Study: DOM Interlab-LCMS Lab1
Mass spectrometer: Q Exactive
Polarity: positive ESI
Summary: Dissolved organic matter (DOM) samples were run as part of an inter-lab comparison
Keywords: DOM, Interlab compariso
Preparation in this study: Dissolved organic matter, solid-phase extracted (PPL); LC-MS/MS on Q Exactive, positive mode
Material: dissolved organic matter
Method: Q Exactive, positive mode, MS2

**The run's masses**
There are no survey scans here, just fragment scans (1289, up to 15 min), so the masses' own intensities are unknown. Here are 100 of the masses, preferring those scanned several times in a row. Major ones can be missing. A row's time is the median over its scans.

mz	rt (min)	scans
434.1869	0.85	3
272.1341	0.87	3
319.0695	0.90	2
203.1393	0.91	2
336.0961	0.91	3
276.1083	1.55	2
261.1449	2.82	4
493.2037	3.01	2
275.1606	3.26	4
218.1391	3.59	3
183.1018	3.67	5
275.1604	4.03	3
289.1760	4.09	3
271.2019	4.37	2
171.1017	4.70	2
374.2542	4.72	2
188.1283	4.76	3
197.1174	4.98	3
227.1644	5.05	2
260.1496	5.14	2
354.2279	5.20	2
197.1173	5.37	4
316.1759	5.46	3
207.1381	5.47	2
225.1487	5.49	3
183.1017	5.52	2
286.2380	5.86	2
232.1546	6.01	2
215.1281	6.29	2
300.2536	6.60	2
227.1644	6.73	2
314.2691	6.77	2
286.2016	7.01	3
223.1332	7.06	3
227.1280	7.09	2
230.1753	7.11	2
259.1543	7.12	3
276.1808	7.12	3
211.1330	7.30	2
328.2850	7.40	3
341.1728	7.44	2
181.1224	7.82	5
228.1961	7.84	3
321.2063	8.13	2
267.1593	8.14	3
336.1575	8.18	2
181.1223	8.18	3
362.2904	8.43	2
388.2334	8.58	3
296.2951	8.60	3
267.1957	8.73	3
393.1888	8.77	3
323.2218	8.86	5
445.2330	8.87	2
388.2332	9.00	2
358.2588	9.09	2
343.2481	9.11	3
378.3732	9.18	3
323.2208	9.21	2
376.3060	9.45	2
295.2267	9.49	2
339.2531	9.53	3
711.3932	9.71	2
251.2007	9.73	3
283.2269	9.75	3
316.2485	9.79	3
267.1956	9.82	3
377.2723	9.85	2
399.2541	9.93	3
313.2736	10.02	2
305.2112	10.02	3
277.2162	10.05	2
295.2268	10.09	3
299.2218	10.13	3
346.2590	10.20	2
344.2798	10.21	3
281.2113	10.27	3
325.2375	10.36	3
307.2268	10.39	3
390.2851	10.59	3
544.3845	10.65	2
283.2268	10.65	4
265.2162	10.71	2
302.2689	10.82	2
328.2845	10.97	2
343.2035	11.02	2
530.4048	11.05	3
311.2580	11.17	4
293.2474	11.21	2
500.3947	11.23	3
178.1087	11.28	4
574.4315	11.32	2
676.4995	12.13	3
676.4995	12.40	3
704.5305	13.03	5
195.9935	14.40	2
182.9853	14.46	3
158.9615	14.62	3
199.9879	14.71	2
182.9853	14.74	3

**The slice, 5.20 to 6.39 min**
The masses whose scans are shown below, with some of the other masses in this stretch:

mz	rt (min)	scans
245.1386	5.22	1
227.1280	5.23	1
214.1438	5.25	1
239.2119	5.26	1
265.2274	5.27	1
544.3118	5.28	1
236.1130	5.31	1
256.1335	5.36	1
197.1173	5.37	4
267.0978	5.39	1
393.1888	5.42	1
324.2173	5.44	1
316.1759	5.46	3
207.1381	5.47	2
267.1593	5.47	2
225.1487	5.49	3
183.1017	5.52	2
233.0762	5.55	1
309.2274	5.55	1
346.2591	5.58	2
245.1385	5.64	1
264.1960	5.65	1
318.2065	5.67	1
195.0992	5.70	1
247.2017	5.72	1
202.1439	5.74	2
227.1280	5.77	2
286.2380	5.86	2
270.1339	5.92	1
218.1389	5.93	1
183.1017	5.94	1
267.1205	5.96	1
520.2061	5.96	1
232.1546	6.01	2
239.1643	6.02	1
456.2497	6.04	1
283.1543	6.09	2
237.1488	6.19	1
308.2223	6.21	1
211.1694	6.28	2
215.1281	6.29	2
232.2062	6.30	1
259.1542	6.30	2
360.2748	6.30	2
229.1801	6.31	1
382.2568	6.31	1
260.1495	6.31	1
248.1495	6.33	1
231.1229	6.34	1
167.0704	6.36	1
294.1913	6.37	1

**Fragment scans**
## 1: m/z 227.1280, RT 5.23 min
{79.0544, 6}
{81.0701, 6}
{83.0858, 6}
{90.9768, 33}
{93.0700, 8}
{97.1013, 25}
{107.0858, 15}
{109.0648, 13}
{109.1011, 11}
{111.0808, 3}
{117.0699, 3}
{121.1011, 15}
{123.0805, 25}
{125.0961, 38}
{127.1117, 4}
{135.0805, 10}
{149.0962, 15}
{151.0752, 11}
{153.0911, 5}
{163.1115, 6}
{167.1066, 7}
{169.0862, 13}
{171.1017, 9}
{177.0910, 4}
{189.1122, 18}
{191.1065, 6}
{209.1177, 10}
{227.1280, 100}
C12H19O4+; most likely C12H18O4 as [M+H]+. No structure assigned.
Possible structures for C12H18O4 [M+H]+ (probability):
- 0.13 C#CCOC(=O)CCCCCCCC(=O)O (in silico)
- 0.04 bis(prop-2-enyl) hexanedioate, C=CCOC(=O)CCCCC(=O)OCC=C
- 0.83 something else
Annotated peaks:
- 79.0544 C6H7+
- 81.0701 C6H9+
- 83.0858 C6H11+
- 93.0700 C7H9+
- 97.1013 C7H13+
- 107.0858 C8H11+
- 109.0648 C7H9O+
- 109.1011 C8H13+
- 111.0808 C7H11O+
- 117.0699 C9H9+
- 123.0805 C8H11O+
- 125.0961 C8H13O+
- 127.1117 C8H15O+
- 135.0805 C9H11O+
- 149.0962 C10H13O+
- 151.0752 C9H11O2+
- 153.0911 C9H13O2+
- 163.1115 C11H15O+
- 167.1066 C10H15O2+
- 169.0862 C9H13O3+
- 171.1017 C9H15O3+
- 177.0910 C11H13O2+
- 189.1122 C9H17O4+
- 191.1065 C12H15O2+
- 209.1177 C12H17O3+
- 227.1280 C12H19O4+ (precursor)

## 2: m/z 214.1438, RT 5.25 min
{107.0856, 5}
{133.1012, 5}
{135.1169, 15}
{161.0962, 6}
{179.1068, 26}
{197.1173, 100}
Likely Loliolide, CC1(C)CC(O)CC2(C)OC(=O)C=C12 (C11H16O3, [M+NH4]+).
Possible structures for C11H16O3 [M+NH4]+ (probability):
- 0.77 Loliolide, CC1(C)CC(O)CC2(C)OC(=O)C=C12
- 0.07 8-hydroxy-5,5-dimethyl-4-oxatricyclo[5.2.1.02,6]decan-3-one, CC1(C)OC(=O)C2C3CC(O)C(C3)C21
- 0.16 something else
Annotated peaks:
- 107.0856 C8H11+
- 133.1012 C10H13+
- 135.1169 C10H15+
- 161.0962 C11H13O+
- 179.1068 C11H15O2+
- 197.1173 C11H17O3+

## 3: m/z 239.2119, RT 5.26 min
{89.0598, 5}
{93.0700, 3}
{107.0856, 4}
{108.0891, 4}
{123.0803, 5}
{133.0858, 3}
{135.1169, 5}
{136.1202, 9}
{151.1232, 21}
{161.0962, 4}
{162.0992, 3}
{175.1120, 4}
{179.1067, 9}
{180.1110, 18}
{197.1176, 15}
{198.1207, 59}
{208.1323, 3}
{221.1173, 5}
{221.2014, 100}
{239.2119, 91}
C14H27N2O+; most likely C14H26N2O as [M+H]+. No structure assigned.
Annotated peaks:
- 107.0856 C8H11+
- 123.0803 C8H11O+
- 135.1169 C10H15+
- 151.1232 C9H15N2+
- 221.2014 C14H25N2+
- 239.2119 C14H27N2O+ (precursor)

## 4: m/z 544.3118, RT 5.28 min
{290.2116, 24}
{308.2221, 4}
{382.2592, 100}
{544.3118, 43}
Ion formula probably C27H46NO10+.
Annotated peaks:
- 290.2116 C18H28NO2+
- 308.2221 C18H30NO3+
- 382.2592 C21H36NO5+
- 544.3118 C27H46NO10+ (precursor)

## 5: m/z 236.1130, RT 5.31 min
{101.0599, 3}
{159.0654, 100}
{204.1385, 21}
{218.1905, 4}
[M+NH4]+ of C9H14O6; best candidate, uncertain: triacetin, CC(=O)OCC(COC(C)=O)OC(C)=O.
Possible structures for C9H14O6 [M+NH4]+ (probability):
- 0.70 triacetin, CC(=O)OCC(COC(C)=O)OC(C)=O
- 0.10 1,1-diacetyloxypropan-2-yl acetate, CC(=O)OC(C)C(OC(C)=O)OC(C)=O
- 0.05 (5-acetyloxy-1,4-dioxan-2-yl)methyl acetate, CC(=O)OCC1COC(OC(C)=O)CO1
- 0.15 something else
Annotated peaks:
- 159.0654 C7H11O4+

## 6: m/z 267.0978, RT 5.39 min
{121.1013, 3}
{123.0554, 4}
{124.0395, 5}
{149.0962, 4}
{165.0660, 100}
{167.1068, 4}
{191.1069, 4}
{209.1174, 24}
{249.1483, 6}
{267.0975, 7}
Ion formula probably C12H15N2O5+.
Annotated peaks:
- 123.0554 C6H7N2O+
- 124.0395 C6H6NO2+
- 165.0660 C8H9N2O2+
- 267.0975 C12H15N2O5+ (precursor)

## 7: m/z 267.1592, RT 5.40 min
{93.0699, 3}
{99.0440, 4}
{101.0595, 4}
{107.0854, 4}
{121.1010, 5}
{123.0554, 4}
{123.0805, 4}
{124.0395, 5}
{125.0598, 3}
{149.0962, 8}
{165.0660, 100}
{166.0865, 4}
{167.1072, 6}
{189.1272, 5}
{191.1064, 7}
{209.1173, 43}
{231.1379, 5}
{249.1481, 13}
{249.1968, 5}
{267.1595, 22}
C15H23O4+; most likely C15H22O4 as [M+H]+. No structure assigned. Much of the strong signal is not assigned to this ion.

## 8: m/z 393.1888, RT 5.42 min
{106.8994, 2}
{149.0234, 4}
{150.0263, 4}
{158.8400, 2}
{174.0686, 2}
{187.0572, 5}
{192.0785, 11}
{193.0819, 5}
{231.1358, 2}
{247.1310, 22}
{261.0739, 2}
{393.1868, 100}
C19H30NaO7+; most likely C19H30O7 as [M+Na]+. No structure assigned.
Annotated peaks:
- 149.0234 C8H5O3+
- 187.0572 C6H12NaO5+
- 192.0785 C11H12O3+•
- 231.1358 C13H20NaO2+
- 247.1310 C13H20NaO3+
- 261.0739 C12H14NaO5+
- 393.1868 C19H30NaO7+ (precursor)

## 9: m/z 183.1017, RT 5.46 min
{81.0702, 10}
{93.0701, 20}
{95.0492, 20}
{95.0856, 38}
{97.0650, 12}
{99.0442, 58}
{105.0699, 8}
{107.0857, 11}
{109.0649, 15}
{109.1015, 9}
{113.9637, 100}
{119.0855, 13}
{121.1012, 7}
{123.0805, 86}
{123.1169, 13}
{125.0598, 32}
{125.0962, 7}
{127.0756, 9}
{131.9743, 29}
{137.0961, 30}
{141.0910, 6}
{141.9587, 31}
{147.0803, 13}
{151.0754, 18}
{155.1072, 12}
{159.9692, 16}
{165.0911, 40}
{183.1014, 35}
C10H15O3+; most likely C10H14O3 as [M+H]+. No structure assigned.
Annotated peaks:
- 81.0702 C6H9+
- 93.0701 C7H9+
- 95.0492 C6H7O+
- 95.0856 C7H11+
- 97.0650 C6H9O+
- 99.0442 C5H7O2+
- 105.0699 C8H9+
- 107.0857 C8H11+
- 109.0649 C7H9O+
- 109.1015 C8H13+
- 119.0855 C9H11+
- 123.0805 C8H11O+
- 125.0598 C7H9O2+
- 125.0962 C8H13O+
- 127.0756 C7H11O2+
- 137.0961 C9H13O+
- 141.0910 C8H13O2+
- 147.0803 C10H11O+
- 151.0754 C9H11O2+
- 155.1072 C9H15O2+
- 165.0911 C10H13O2+
- 183.1014 C10H15O3+ (precursor)

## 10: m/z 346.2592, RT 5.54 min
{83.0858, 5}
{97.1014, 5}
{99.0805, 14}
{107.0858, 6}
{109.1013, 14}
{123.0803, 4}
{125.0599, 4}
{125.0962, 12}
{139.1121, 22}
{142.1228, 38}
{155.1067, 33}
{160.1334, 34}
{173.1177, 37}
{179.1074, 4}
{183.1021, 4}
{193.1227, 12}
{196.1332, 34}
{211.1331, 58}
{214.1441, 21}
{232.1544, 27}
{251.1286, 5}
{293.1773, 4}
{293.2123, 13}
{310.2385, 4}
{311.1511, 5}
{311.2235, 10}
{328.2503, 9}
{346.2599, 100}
C18H36NO5+; most likely C18H35NO5 as [M+H]+. No structure assigned.
Annotated peaks:
- 83.0858 C6H11+
- 97.1014 C7H13+
- 99.0805 C6H11O+
- 107.0858 C8H11+
- 109.1013 C8H13+
- 123.0803 C8H11O+
- 125.0599 C7H9O2+
- 125.0962 C8H13O+
- 139.1121 C9H15O+
- 142.1228 C8H16NO+
- 155.1067 C9H15O2+
- 160.1334 C8H18NO2+
- 173.1177 C9H17O3+
- 179.1074 C11H15O2+
- 183.1021 C10H15O3+
- 214.1441 C11H20NO3+
- 232.1544 C11H22NO4+
- 293.2123 C18H29O3+
- 310.2385 C18H32NO3+
- 346.2599 C18H36NO5+ (precursor)

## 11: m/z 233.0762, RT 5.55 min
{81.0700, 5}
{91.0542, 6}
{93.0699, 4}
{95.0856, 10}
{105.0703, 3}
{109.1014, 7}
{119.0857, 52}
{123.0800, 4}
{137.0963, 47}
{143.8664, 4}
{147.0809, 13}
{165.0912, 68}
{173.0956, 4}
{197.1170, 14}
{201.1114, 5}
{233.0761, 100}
Low-mass fragments fit 119.0857 C9H11+, 105.0703 C8H9+, 93.0699 C7H9+, 91.0542 C7H7+, 81.0700 C6H9+. Ranked ion formulas (unconfirmed): C10H18O2PS+, score 0.20.

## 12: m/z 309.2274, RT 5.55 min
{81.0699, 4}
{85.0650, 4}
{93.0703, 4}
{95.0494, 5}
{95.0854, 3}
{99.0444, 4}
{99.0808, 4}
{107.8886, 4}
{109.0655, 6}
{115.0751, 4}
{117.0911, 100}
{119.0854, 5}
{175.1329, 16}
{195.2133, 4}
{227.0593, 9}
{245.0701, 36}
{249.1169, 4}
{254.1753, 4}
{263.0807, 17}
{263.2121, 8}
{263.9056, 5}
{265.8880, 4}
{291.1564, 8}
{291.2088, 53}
Low-mass fragments fit 117.0911 C6H13O2+, 109.0655 C7H9O+.

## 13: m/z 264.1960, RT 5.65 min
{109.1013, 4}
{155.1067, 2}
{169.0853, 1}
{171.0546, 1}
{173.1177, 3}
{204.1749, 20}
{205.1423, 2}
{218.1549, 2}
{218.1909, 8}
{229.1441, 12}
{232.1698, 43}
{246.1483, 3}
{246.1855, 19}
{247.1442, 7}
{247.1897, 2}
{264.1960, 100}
C16H26NO2+; most likely C16H25NO2 as [M+H]+. No structure assigned.
Possible structures for C16H25NO2 [M+H]+ (probability):
- 0.15 Lycodoline, CC1CC2CC(=O)C3CCCN4CCCC2(O)C34C1
- 0.11 Fawcettimine, CC1CC2CC(=O)C3CCCN4CCCC23C4(O)C1
- 0.04 CC1CCC2(O)N3CCCC4C(=O)CC1C42CCC3
- 0.03 CC1CC2CC3OC24C(O)CCN2CCCC3C24C1
- 0.67 something else
Annotated peaks:
- 109.1013 C8H13+
- 155.1067 C9H15O2+
- 204.1749 C14H22N+
- 218.1909 C15H24N+
- 232.1698 C15H22NO+
- 246.1855 C16H24NO+
- 264.1960 C16H26NO2+ (precursor)

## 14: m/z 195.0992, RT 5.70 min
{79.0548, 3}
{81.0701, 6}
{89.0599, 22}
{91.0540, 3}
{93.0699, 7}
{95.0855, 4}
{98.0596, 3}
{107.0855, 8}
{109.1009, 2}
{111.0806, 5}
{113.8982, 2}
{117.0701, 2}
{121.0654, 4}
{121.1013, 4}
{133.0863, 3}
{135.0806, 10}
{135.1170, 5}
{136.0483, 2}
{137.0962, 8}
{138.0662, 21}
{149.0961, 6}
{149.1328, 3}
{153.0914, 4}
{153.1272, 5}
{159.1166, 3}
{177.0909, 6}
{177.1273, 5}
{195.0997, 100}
Ion formula probably C9H16NaO3+.
Annotated peaks:
- 79.0548 C6H7+
- 81.0701 C6H9+
- 89.0599 C4H9O2+
- 91.0540 C7H7+
- 93.0699 C7H9+
- 95.0855 C7H11+
- 107.0855 C8H11+
- 109.1009 C8H13+
- 111.0806 C7H11O+
- 117.0701 C9H9+
- 121.0654 C8H9O+
- 133.0863 C6H13O3+
- 135.0806 C9H11O+
- 137.0962 C9H13O+
- 153.0914 C9H13O2+
- 195.0997 C9H16NaO3+ (precursor)

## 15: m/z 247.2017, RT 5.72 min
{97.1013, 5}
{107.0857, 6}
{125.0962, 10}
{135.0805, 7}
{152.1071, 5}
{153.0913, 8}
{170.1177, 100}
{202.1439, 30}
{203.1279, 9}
Ion formula probably C12H27N2O3+.
Annotated peaks:
- 97.1013 C7H13+
- 107.0857 C8H11+
- 125.0962 C8H13O+
- 135.0805 C9H11O+
- 152.1071 C9H14NO+
- 170.1177 C9H16NO2+
- 202.1439 C10H20NO3+

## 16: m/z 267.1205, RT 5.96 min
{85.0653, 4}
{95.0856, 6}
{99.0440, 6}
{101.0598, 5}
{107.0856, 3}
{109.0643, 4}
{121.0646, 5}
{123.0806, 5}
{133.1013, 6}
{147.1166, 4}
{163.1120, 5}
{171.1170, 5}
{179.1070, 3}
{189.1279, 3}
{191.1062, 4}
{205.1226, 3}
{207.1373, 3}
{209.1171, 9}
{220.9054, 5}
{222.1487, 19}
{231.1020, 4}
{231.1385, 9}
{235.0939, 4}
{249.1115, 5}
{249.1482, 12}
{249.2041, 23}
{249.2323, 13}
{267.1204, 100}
Ion formula probably C12H20NaO5+. This ion alone may not settle the call.

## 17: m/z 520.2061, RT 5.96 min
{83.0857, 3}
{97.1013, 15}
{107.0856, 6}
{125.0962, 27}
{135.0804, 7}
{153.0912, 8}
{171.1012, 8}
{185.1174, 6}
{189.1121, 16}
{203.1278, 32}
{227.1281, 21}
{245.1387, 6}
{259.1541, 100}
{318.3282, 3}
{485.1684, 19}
C19H38NO13S+; most likely C19H34O13S as [M+NH4]+. No structure assigned. Likely class: Glycerolipids.
Possible structures for C19H34O13S [M+NH4]+ (probability):
- 0.15 COC(=O)CCCCCCCC(=O)OCC(O)COC1OC(CS(=O)(=O)O)C(O)C(O)C1O (in silico)
- 0.03 COC(=O)CCCCCCCC(=O)OCC(CO)OC1OC(CS(=O)(=O)O)C(O)C(O)C1O (in silico)
- 0.82 something else
Annotated peaks:
- 97.1013 C7H13+
- 107.0856 C8H11+
- 125.0962 C8H13O+
- 135.0804 C9H11O+
- 153.0912 C9H13O2+
- 171.1012 C9H15O3+
- 185.1174 C10H17O3+
- 189.1121 C9H17O4+
- 203.1278 C10H19O4+
- 227.1281 C12H19O4+
- 245.1387 C12H21O5+
- 259.1541 C13H23O5+
- 485.1684 C19H33O12S+

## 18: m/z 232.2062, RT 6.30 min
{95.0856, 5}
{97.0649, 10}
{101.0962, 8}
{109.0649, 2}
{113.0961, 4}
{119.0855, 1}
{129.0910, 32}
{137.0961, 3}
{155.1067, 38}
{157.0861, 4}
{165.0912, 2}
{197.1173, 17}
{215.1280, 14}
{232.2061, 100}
Low-mass fragments fit 95.0856 C7H11+.

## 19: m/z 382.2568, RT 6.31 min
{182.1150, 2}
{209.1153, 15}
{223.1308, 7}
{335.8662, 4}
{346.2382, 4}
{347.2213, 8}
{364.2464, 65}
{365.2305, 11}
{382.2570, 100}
Ion formula probably C19H37NNaO5+.
Annotated peaks:
- 209.1153 C10H18NaO3+
- 223.1308 C11H20NaO3+
- 364.2464 C19H35NNaO4+
- 365.2305 C19H34NaO5+
- 382.2570 C19H37NNaO5+ (precursor)

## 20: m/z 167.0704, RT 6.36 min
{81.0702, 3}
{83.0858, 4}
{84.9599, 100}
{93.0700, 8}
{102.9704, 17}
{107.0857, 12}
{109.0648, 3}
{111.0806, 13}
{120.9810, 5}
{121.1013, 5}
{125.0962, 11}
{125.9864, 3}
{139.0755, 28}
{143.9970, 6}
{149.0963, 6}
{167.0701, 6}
Composition C9H11O3+; not identified further. Much of the strong signal is not assigned to this ion.

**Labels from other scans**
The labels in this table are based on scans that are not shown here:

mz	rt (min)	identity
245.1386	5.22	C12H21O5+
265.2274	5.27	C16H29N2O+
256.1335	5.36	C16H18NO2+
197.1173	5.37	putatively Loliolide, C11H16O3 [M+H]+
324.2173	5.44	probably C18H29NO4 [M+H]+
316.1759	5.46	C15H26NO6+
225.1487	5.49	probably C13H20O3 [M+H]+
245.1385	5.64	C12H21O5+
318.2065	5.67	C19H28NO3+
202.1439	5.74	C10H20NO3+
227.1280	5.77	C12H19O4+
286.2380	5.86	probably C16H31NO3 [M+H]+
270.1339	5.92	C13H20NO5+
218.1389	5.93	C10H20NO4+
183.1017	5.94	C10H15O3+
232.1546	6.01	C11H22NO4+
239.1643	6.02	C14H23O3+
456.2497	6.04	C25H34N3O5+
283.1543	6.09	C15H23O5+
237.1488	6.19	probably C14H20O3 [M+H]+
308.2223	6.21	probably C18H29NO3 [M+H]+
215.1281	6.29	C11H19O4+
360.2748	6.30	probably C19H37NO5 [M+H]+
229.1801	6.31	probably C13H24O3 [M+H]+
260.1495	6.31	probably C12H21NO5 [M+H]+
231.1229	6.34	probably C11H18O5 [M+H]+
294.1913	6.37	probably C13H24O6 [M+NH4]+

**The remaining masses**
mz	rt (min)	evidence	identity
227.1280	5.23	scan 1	probably C12H18O4 [M+H]+
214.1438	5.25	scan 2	likely Loliolide, C11H16O3 [M+NH4]+
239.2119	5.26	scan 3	probably C14H26N2O [M+H]+
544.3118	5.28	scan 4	tentatively C27H46NO10+
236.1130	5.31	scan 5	tentatively triacetin, C9H14O6 [M+NH4]+
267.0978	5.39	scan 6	tentatively C12H15N2O5+
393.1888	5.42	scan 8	probably C19H30O7 [M+Na]+
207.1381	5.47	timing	probably [M+H-H2O]+ of the molecule that gives 225.1487 (C13H20O3)
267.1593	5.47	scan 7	probably C15H22O4 [M+H]+ (the spectrum may be mixed)
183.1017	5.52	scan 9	probably C10H14O3 [M+H]+
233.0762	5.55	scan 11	unknown
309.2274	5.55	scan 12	unknown
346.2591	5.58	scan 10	probably C18H35NO5 [M+H]+
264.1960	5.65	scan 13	probably C16H25NO2 [M+H]+
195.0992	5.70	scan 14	tentatively C9H16NaO3+
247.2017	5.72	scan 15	tentatively C12H27N2O3+
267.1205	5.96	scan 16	tentatively C12H20NaO5+
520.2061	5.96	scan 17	probably C19H34O13S [M+NH4]+
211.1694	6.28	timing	probably [M+H-H2O]+ of the molecule that gives 229.1801 (C13H24O3)
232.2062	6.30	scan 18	unknown
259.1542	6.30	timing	probably [M+H-H2O]+ of the molecule that gives 294.1913 (C13H24O6)
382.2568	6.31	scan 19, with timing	probably [M+Na]+ of the molecule that gives 360.2748 (C19H37NO5)
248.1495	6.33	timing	probably [M+NH4]+ of the molecule that gives 231.1229 (C11H18O5)
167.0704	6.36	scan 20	probably C9H11O3+ (the spectrum may be mixed)

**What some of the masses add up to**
- At 5.49 min, 2 masses probably come from one molecule, C13H20O3: 225.1487 [M+H]+ and 207.1381 [M+H-H2O]+.
- At 6.30 min, 2 masses probably come from one molecule, C19H37NO5: 360.2748 [M+H]+ and 382.2568 [M+Na]+.
- At 6.31 min, 2 masses probably come from one molecule, C13H24O3: 229.1801 [M+H]+ and 211.1694 [M+H-H2O]+.
- At 6.34 min, 2 masses probably come from one molecule, C11H18O5: 231.1229 [M+H]+ and 248.1495 [M+NH4]+.
- At 6.37 min, 2 masses probably come from one molecule, C13H24O6: 294.1913 [M+NH4]+ and 259.1542 [M+H-H2O]+.